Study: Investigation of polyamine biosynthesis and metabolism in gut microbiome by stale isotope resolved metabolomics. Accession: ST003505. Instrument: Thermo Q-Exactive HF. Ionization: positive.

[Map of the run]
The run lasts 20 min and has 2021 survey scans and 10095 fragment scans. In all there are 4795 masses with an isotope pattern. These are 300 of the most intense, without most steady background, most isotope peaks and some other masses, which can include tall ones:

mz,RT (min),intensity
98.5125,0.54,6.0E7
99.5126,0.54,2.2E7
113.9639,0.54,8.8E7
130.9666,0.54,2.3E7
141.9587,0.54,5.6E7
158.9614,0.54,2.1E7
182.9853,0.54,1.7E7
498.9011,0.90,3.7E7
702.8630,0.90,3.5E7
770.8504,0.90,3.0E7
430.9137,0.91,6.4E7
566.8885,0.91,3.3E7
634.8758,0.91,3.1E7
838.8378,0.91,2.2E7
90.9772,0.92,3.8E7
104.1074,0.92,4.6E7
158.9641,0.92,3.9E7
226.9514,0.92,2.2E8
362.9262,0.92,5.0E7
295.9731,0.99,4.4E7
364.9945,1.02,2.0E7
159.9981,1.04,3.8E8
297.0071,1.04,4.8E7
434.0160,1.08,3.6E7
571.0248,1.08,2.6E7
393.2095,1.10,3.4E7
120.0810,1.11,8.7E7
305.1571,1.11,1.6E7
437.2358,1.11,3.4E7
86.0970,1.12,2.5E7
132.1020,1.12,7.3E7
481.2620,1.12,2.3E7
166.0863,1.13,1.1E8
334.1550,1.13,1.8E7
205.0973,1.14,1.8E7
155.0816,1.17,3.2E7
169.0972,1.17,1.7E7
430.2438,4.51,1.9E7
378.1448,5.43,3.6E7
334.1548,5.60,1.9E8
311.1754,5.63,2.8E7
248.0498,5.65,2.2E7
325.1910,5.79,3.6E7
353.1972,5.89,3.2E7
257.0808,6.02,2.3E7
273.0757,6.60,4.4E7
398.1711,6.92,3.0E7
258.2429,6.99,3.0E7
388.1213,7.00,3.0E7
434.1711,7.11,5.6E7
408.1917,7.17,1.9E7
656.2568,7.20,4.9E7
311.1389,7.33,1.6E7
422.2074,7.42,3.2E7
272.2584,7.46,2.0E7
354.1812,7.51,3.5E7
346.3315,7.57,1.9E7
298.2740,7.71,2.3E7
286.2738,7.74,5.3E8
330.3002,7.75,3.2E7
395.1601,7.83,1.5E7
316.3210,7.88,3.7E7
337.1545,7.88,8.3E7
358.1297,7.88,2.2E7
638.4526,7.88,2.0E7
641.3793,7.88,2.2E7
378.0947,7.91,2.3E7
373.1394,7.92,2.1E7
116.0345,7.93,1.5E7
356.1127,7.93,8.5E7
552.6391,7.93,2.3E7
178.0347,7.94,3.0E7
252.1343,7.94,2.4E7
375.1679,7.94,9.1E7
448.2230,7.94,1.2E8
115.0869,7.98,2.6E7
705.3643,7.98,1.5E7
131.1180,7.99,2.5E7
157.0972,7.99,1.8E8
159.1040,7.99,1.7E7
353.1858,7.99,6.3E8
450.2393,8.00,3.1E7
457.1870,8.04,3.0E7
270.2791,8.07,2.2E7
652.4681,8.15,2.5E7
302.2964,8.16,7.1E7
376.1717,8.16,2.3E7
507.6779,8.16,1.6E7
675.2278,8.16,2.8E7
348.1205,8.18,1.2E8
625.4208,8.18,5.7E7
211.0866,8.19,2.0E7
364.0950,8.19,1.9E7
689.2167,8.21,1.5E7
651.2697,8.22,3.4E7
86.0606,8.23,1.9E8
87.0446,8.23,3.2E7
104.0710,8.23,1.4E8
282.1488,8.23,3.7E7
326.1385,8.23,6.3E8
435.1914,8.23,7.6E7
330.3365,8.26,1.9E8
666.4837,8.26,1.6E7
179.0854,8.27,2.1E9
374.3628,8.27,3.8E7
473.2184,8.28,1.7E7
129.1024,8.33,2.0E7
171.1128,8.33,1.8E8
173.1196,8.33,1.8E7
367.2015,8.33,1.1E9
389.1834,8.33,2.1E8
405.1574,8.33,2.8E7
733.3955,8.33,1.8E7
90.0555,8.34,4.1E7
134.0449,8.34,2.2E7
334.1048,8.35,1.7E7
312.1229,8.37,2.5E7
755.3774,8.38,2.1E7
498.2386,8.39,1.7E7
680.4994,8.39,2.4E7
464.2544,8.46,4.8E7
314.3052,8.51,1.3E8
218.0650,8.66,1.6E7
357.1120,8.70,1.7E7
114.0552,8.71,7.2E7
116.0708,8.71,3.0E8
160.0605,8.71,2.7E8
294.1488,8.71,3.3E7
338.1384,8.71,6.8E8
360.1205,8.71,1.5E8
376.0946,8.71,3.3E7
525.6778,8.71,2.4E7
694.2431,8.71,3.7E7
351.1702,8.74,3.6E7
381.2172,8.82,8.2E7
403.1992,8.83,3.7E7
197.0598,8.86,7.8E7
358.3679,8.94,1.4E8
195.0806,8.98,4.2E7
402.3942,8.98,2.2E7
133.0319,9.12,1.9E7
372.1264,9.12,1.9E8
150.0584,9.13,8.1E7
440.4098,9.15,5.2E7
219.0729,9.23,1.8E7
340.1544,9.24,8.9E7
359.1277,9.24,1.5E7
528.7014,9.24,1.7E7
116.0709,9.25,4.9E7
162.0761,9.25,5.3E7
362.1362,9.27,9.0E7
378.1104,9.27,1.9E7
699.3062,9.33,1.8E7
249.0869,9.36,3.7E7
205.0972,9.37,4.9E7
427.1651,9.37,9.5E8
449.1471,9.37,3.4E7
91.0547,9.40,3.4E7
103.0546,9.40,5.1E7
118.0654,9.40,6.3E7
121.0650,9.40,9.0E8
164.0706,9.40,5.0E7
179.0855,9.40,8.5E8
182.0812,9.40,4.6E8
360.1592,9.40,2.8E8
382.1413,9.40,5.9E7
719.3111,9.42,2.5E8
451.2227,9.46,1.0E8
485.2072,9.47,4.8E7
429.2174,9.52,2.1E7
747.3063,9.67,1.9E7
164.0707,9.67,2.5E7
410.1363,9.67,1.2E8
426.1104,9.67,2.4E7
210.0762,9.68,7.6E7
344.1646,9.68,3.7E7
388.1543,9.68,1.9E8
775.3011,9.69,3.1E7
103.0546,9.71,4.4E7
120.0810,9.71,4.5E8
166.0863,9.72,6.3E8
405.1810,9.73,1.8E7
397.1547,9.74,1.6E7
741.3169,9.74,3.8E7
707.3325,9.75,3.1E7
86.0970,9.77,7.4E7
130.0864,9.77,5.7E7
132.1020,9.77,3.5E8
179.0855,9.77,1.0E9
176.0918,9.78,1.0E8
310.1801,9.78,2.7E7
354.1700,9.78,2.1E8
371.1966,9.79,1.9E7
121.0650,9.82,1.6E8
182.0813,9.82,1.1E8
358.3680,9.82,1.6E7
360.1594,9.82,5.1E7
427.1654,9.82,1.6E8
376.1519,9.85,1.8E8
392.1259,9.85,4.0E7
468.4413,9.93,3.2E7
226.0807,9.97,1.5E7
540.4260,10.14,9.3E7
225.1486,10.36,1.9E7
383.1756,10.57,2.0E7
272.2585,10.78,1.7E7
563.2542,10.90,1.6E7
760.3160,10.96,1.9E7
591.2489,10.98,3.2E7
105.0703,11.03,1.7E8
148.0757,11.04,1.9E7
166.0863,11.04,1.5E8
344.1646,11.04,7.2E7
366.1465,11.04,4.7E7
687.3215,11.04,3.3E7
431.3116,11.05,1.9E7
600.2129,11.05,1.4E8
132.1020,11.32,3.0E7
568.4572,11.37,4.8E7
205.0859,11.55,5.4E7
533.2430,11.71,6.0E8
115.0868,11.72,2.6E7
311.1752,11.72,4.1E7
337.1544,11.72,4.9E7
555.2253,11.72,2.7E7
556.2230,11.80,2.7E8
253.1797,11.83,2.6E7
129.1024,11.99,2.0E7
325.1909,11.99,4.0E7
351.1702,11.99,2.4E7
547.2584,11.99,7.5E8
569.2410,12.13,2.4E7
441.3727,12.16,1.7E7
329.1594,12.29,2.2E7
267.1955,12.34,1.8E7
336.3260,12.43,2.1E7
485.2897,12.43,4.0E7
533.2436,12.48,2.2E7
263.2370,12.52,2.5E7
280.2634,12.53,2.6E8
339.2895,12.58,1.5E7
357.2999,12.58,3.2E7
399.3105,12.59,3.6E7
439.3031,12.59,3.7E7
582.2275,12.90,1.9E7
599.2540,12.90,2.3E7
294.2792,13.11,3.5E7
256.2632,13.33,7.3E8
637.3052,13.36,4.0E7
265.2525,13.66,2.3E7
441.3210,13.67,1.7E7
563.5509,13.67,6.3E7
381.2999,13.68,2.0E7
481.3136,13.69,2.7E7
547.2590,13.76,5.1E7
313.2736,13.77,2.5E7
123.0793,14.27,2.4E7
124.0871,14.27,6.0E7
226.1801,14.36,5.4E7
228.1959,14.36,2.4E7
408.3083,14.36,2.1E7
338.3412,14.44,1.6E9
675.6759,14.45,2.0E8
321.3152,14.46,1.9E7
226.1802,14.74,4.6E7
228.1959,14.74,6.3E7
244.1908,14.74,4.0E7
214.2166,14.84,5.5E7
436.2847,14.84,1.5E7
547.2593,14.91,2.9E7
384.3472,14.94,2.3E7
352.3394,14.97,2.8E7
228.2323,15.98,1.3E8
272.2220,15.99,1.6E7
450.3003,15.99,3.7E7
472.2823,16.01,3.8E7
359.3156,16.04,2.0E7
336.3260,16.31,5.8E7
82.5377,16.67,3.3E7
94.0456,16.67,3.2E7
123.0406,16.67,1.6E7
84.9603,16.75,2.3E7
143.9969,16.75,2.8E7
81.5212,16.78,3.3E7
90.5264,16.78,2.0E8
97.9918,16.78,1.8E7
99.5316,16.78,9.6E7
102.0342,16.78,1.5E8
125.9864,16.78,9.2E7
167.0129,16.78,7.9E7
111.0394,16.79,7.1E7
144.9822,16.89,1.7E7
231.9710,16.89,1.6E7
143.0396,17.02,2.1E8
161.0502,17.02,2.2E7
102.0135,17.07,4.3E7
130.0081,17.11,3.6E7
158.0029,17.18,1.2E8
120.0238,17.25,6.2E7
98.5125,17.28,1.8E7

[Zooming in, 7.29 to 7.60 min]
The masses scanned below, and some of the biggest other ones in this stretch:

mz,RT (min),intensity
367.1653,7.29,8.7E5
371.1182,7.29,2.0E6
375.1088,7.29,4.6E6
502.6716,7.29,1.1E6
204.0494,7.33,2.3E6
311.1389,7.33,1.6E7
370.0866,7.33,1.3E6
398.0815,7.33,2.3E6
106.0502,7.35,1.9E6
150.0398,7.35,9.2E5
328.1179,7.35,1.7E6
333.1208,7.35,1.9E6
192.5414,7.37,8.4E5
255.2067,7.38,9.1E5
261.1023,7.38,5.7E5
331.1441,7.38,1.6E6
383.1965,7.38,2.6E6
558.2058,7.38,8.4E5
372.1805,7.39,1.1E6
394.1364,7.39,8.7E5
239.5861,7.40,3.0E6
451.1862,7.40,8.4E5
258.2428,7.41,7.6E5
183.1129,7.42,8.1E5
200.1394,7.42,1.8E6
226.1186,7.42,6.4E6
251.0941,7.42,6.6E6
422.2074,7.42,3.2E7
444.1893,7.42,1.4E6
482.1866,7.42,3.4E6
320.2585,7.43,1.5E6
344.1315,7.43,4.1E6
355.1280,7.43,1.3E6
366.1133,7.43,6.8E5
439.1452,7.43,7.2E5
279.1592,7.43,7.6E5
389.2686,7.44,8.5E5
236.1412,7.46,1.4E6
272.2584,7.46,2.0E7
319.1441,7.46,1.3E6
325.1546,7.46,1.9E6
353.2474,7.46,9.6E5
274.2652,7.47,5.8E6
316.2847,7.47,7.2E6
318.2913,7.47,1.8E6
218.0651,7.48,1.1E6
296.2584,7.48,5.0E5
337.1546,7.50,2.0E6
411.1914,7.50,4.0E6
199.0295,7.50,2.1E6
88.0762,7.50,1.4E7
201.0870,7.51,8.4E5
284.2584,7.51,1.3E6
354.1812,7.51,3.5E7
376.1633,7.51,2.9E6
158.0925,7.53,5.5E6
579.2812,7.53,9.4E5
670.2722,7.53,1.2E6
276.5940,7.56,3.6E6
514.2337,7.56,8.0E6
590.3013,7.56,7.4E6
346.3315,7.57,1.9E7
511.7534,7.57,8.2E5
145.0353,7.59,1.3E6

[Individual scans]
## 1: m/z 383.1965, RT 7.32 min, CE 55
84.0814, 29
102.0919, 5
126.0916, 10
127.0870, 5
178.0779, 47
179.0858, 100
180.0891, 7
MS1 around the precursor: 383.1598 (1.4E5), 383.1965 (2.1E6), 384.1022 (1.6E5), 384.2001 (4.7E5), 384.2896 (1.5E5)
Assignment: Ion C22H27N2O4+, likely [M+H]+ of C22H26N2O4; structure open. (p = 0.91) Class: Fluorenes.

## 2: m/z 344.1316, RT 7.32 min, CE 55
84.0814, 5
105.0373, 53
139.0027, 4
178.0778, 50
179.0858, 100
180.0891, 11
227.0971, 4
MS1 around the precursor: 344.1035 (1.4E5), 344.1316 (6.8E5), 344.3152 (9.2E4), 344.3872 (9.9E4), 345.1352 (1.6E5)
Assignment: Peaks explained: 179.0858 C14H11+, 105.0373 C4H9OS+, 84.0814 C5H10N+. The ion is C19H22NO3S+. (p = 0.96) Class: Fluorenes.

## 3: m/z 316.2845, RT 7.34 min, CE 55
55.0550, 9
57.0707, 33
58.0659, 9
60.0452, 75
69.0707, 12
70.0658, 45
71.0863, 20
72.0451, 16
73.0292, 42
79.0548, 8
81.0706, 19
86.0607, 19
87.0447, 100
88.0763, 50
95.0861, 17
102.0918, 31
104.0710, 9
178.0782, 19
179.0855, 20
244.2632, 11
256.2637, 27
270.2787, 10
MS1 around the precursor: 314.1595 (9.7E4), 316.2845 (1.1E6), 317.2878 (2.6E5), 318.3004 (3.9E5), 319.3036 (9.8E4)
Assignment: Peaks explained: 88.0763 C4H10NO+, 87.0447 C4H7O2+, 70.0658 C4H8N+, 60.0452 C2H6NO+. The ion is C18H38NO3+. (p = 0.96)

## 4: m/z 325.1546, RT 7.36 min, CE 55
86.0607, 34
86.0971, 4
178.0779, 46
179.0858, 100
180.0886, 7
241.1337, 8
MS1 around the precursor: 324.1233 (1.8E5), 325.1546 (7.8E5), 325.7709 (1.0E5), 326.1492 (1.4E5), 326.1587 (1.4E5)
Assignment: Fragments: 179.0858 C14H11+, 86.0607 C4H8NO+. Ion C19H21N2O3+, likely [M+H]+ of C19H20N2O3; structure open. (p = 0.84)

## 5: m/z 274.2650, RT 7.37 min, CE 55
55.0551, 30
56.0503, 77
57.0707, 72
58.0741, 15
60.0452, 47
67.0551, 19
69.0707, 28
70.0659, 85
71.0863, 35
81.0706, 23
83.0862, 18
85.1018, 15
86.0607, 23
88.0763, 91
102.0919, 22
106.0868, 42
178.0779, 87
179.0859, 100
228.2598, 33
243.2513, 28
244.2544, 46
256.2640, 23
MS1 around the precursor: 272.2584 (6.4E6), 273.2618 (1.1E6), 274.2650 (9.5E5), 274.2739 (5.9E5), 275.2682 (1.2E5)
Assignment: Losses from the precursor: CH2O to 244.2544, CH2O2 to 228.2598. Small ions: 71.0863 C5H11+, 70.0659 C4H8N+. Often a marker: 70.0659 (proline immonium); isomers are possible.

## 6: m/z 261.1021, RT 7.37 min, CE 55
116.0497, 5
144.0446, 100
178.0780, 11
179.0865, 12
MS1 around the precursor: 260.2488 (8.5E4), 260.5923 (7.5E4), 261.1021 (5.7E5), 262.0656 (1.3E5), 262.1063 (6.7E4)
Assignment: Fragment formulas: 179.0865 C14H11+, 144.0446 C9H6NO+, 116.0497 C8H6N+. Ion C17H13N2O+, likely [M+H]+ of C17H12N2O; structure open. (p = 0.93)

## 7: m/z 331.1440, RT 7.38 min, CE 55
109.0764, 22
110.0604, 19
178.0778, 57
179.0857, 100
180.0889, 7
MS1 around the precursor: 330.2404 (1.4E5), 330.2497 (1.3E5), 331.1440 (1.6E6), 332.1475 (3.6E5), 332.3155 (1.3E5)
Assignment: Assigned ions: 179.0857 C14H11+, 110.0604 C6H8NO+, 109.0764 C6H9N2+. Ion C21H19N2O2+, likely [M+H]+ of C21H18N2O2; structure open. (p = 0.95). Class: Fluorenes.
Candidates for C21H18N2O2 [M+H]+, with the chance of each: 0.48 9H-fluoren-9-ylmethyl N-(pyridin-2-ylmethyl)carbamate, O=C(NCc1ccccn1)OCC1c2ccccc2-c2ccccc21 | 0.52 not listed

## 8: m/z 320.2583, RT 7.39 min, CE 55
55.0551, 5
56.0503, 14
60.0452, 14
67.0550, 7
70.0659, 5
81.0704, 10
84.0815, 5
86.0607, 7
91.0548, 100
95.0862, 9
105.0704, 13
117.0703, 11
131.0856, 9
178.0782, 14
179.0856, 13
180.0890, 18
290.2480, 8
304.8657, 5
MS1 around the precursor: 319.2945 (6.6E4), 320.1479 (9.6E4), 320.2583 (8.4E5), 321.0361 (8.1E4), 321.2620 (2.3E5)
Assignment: Fragment formulas: 105.0704 C8H9+, 91.0548 C7H7+, 60.0452 C2H6NO+, 56.0503 C3H6N+. Ion C20H34NO2+, likely [M+H]+ of C20H33NO2; structure open. (p = 0.82)

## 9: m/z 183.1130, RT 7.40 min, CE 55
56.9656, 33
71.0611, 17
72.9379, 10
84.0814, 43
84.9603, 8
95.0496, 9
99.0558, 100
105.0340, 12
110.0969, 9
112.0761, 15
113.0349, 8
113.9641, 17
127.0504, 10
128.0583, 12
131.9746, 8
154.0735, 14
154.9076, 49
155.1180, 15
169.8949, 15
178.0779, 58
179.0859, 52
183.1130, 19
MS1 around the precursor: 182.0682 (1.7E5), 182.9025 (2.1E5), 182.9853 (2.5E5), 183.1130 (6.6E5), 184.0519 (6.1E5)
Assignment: Losses from the precursor: CO to 155.1180. Assigned ions: 99.0558 C4H7N2O+, 84.0814 C5H10N+. Ion C9H15N2O2+, likely [M+H]+ of C9H14N2O2; structure open.

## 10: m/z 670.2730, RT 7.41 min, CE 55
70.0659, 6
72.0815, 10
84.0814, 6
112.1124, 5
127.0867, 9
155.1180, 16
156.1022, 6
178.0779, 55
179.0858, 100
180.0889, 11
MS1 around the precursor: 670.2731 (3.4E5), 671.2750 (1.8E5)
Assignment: Level 4: C32H38F2N7O5P | [M+H]+.

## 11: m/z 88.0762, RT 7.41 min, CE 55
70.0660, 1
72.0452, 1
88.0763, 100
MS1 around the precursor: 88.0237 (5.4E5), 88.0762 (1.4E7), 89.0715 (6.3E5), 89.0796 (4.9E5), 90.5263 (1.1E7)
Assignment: Fragments: 72.0452 C3H6NO+, 70.0660 C4H8N+. The ion is C4H10NO+. (p = 0.91).
Candidates for C4H9NO [M+H]+, with the chance of each: 0.14 Dimethylacetamide, CC(=O)N(C)C | 0.09 Butyramide, CCCC(N)=O | 0.08 Isobutyramide, CC(C)C(N)=O | 0.06 2-amino-2-methylcyclopropan-1-ol, CC1(N)CC1O | 0.05 4-iminobutan-2-ol, CC(O)CC=N | 0.58 not listed

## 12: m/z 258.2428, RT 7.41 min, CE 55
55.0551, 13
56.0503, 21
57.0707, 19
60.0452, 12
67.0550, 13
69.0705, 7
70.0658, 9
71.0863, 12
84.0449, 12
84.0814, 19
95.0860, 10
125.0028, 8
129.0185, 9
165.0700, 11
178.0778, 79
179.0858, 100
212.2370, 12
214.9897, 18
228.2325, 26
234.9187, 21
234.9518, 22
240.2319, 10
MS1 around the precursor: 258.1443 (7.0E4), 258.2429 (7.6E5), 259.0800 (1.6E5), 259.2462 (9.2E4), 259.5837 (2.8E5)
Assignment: Losses from the precursor: CH2O to 228.2325. Fragment formulas: 228.2325 C14H30NO+, 84.0814 C5H10N+, 56.0503 C3H6N+. Ion formula probably C15H32NO2+. Much of the strong signal is not assigned to this ion.

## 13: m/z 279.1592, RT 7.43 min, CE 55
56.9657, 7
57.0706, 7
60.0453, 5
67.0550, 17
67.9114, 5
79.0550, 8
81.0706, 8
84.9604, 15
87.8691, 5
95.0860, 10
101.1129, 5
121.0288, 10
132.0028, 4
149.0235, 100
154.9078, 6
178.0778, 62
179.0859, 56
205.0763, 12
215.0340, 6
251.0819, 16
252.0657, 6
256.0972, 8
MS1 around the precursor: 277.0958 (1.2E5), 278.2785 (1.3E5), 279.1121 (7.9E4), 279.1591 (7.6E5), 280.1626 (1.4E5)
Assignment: Peaks explained: 179.0859 C14H11+, 149.0235 C8H5O3+, 67.0550 C5H7+. The ion is C16H23O4+. (p = 0.99).
Candidates for C16H22O4 [M+H]+, with the chance of each: 0.19 Dibutyl phthalate, CCCCOC(=O)c1ccccc1C(=O)OCCCC | 0.06 Diisobutyl phthalate, CC(C)COC(=O)c1ccccc1C(=O)OCC(C)C | 0.75 not listed

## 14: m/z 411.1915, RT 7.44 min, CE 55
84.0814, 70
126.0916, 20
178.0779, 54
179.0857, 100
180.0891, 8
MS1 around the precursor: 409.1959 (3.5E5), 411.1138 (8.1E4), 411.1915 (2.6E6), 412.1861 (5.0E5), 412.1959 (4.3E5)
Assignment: Fragments: 179.0857 C14H11+, 126.0916 C7H12NO+, 84.0814 C5H10N+. Ion C23H27N2O5+, likely [M+H]+ of C23H26N2O5; structure open. (p = 0.98).
Candidates for C23H26N2O5 [M+H]+, with the chance of each: 0.26 CC(=O)NCCCCC(NC(=O)OCC1c2ccccc2-c2ccccc21)C(=O)O | 0.09 CC(=O)NC(CCCCNC(=O)OCC1c2ccccc2-c2ccccc21)C(=O)O (in silico) | 0.65 not listed

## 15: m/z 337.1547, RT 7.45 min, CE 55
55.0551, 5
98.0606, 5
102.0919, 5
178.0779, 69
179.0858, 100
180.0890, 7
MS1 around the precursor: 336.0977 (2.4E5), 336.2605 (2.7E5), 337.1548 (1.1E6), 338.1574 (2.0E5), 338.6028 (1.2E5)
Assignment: Fragments: 179.0858 C14H11+, 98.0606 C5H8NO+, 55.0551 C4H7+. Ion formula probably C20H21N2O3+. (p = 0.51)

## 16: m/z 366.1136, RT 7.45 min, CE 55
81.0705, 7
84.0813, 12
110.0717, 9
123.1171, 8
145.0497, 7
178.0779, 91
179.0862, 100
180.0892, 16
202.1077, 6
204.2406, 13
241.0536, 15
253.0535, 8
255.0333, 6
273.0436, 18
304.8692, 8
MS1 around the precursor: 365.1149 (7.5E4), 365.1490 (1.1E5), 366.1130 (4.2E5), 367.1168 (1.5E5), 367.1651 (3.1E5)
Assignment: Ion C19H21NNaO3S+, likely [M+Na]+ of C19H21NO3S; structure open. Another ion of the same compound would help confirm this. (p = 0.90)

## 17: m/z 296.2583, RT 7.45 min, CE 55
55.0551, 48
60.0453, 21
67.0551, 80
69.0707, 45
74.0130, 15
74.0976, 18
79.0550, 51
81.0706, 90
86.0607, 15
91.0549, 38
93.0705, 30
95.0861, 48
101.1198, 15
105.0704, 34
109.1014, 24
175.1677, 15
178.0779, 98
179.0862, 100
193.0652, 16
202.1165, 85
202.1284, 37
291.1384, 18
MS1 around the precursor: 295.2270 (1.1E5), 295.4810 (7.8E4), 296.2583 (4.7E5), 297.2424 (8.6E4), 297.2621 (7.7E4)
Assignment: Assigned ions: 81.0706 C6H9+, 79.0550 C6H7+, 67.0551 C5H7+. The ion is C18H34NO2+. (p = 0.94)

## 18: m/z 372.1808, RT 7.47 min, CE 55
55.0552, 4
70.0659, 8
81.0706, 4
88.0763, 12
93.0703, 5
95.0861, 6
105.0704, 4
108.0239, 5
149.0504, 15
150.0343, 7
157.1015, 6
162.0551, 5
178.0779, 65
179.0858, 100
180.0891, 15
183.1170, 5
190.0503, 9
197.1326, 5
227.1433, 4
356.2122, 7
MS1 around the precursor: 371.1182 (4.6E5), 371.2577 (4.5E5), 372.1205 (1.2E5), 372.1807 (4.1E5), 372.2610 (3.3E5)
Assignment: Fragment formulas: 190.0503 C10H8NO3+, 179.0858 C14H11+, 88.0763 C4H10NO+, 70.0659 C4H8N+. The ion is C21H26NO5+. (p = 0.94)

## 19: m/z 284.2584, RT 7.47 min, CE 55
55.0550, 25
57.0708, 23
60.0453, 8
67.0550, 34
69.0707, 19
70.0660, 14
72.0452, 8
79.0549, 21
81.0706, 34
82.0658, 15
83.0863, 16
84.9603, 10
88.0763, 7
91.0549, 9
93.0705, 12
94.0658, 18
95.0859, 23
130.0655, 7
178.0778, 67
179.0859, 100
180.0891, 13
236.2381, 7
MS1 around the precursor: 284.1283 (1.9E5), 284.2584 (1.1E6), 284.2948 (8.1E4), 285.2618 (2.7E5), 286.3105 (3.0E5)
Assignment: Ion formula probably C17H34NO2+. This spectrum alone may not be enough to confirm it. (p = 0.84).
Candidates for C17H33NO2 [M+H]+, with the chance of each: 0.06 CCCCCCCCCCCC1CCCC(C(=O)O)N1 (in silico) | 0.06 CCCCCCC=CCCCCCCCC(N)C(=O)O (in silico) | 0.05 5-dodecylpyrrolidine-2-carboxylic acid, CCCCCCCCCCCCC1CCC(C(=O)O)N1 | 0.83 not listed

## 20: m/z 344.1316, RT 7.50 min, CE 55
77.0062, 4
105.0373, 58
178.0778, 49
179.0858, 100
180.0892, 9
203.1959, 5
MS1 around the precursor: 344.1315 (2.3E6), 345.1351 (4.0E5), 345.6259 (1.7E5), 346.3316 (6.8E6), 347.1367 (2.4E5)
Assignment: Appears at about the same time as scan 16, and the two masses fit one molecule, C19H21NO3S, as [M+Na]+ there and [M+H]+ here. The ion is then C19H22NO3S+.

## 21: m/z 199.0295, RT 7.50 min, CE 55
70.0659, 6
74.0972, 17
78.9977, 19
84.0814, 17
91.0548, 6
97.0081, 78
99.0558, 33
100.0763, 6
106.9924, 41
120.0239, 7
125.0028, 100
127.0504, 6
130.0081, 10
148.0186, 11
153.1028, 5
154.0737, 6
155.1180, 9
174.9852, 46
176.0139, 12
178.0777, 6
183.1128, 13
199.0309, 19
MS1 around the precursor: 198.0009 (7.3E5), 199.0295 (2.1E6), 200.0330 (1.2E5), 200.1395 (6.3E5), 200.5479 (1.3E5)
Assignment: Small ions: 99.0558 C4H7N2O+.

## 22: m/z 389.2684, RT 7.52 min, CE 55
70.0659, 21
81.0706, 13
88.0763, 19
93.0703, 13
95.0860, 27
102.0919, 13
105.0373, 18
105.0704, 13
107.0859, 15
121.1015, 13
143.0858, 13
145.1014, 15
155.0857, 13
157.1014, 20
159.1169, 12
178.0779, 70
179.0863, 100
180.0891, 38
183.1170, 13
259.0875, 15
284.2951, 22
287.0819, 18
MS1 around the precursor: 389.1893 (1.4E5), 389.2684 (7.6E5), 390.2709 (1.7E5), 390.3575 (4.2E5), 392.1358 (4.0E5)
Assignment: Small ions: 145.1014 C11H13+, 107.0859 C8H11+, 95.0860 C7H11+, 88.0763 C4H10NO+, 70.0659 C4H8N+. Often a marker: 70.0659 (proline immonium); isomers are possible.

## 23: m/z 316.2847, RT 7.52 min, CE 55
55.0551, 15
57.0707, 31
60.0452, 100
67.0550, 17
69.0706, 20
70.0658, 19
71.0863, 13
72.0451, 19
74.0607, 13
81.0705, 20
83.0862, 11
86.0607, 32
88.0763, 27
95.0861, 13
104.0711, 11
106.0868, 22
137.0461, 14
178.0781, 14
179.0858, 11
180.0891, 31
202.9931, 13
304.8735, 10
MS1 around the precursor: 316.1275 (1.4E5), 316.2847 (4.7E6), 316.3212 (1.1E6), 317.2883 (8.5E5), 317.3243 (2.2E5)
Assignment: Ion C18H38NO3+, likely [M+H]+ of C18H37NO3; structure open. (p = 0.83)

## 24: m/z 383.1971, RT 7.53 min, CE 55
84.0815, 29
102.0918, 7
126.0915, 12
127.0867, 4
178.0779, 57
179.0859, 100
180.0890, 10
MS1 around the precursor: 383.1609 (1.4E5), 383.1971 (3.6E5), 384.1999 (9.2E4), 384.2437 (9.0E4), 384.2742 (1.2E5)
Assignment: Peaks explained: 179.0859 C14H11+, 126.0915 C7H12NO+, 84.0815 C5H10N+. Ion C22H27N2O4+, likely [M+H]+ of C22H26N2O4; structure open. (p = 0.91)

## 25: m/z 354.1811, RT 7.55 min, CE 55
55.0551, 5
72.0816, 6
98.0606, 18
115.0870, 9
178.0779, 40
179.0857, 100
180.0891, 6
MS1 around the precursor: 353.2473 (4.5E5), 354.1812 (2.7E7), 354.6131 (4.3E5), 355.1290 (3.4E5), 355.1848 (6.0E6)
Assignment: Fragment formulas: 179.0857 C14H11+, 98.0606 C5H8NO+. Ion formula probably C20H24N3O3+. (p = 0.66).
Candidates, with the chance of each: 0.12 9H-fluoren-9-ylmethyl N-(4-isocyanatobutyl)carbamate, O=C=NCCCCNC(=O)OCC1c2ccccc2-c2ccccc21 as [M+NH4]+ | 0.07 NC(=O)NCCCCNC(=O)OCC1c2ccccc2-c2ccccc21 as [M+H]+ (in silico) | 0.81 not listed

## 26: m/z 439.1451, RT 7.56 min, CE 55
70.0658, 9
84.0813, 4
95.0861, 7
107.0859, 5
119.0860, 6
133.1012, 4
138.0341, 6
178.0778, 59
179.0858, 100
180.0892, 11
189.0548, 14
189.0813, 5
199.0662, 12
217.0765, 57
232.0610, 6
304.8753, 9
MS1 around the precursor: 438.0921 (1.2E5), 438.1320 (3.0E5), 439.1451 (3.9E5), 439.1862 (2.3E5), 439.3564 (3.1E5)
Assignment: Small ions: 119.0860 C9H11+, 107.0859 C8H11+, 95.0861 C7H11+, 70.0658 C4H8N+. The spectrum may be mixed.

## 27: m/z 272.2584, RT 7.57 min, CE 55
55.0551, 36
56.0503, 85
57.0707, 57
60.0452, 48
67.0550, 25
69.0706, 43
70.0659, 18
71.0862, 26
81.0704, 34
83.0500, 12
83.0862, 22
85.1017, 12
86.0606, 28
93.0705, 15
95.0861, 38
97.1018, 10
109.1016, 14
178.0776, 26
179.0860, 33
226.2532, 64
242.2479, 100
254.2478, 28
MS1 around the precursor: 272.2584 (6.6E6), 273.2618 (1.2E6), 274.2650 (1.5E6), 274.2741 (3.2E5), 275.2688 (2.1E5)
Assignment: Losses from the precursor: H2O to 254.2478, CH2O to 242.2479, CH2O2 to 226.2532. Fragments: 226.2532 C15H32N+, 95.0861 C7H11+, 69.0706 C5H9+, 60.0452 C2H6NO+, 57.0707 C4H9+, 56.0503 C3H6N+. The ion is C16H34NO2+. (p = 1.00)

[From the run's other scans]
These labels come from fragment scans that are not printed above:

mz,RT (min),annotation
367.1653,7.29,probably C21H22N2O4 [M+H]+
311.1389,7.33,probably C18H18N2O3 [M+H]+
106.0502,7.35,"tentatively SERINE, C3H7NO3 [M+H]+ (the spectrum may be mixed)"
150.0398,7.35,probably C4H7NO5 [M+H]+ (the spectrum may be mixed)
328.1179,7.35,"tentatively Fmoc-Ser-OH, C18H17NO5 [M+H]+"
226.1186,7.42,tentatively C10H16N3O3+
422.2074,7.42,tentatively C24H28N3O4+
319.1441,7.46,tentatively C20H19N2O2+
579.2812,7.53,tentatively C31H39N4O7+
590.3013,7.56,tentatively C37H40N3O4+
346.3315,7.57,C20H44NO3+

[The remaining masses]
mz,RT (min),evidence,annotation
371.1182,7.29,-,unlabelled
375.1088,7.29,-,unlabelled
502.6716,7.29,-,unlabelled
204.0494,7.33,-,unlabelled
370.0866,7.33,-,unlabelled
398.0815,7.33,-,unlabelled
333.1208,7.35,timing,probably [M+Na]+ of the molecule that gives 311.1389 (C18H18N2O3)
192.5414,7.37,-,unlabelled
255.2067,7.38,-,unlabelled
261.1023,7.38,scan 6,probably C17H12N2O [M+H]+
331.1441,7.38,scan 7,probably C21H18N2O2 [M+H]+
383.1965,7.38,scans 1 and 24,probably C22H26N2O4 [M+H]+
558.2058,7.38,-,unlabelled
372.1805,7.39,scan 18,C21H26NO5+
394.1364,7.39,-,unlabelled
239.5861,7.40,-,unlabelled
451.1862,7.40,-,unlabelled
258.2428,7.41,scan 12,tentatively C15H32NO2+ (the spectrum may be mixed)
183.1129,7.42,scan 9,probably C9H14N2O2 [M+H]+
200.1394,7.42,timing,probably [M+NH4]+ of the molecule that gives 183.1129 (C9H14N2O2)
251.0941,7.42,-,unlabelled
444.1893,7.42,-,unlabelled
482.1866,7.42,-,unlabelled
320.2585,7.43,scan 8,probably C20H33NO2 [M+H]+
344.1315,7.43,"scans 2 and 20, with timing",probably [M+H]+ of the molecule that gives 366.1133 (C19H21NO3S)
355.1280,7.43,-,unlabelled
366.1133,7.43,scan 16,probably C19H21NO3S [M+Na]+
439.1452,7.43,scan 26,unlabelled
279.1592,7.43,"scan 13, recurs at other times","C16H23O4+ (perhaps background, or a peak's tail)"
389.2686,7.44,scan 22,unlabelled
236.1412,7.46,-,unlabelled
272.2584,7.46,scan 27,C16H34NO2+
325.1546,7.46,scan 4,probably C19H20N2O3 [M+H]+
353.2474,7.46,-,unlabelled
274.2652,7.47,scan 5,unlabelled
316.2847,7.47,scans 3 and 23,probably C18H37NO3 [M+H]+
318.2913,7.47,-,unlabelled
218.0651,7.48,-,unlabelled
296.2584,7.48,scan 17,C18H34NO2+
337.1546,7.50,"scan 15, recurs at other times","tentatively C20H21N2O3+ (perhaps background, or a peak's tail)"
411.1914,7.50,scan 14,probably C23H26N2O5 [M+H]+
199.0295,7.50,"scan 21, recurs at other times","unlabelled (perhaps background, or a peak's tail)"
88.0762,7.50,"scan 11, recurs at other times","C4H10NO+ (perhaps background, or a peak's tail)"
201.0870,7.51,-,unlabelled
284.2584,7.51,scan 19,tentatively C17H34NO2+
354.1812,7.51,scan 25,tentatively C20H24N3O3+
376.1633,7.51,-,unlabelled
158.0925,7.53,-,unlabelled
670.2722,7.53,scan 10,probably C32H38F2N7O5P [M+H]+
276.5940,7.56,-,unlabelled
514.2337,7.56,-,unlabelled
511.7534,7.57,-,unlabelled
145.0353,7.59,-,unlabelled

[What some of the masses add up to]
- At 7.33 min, 2 masses probably come from one molecule, C18H18N2O3: 311.1389 [M+H]+ and 333.1208 [M+Na]+.
- At 7.42 min, 2 masses probably come from one molecule, C9H14N2O2: 183.1129 [M+H]+ and 200.1394 [M+NH4]+.
- At 7.43 min, 2 masses probably come from one molecule, C19H21NO3S: 366.1133 [M+Na]+ and 344.1315 [M+H]+.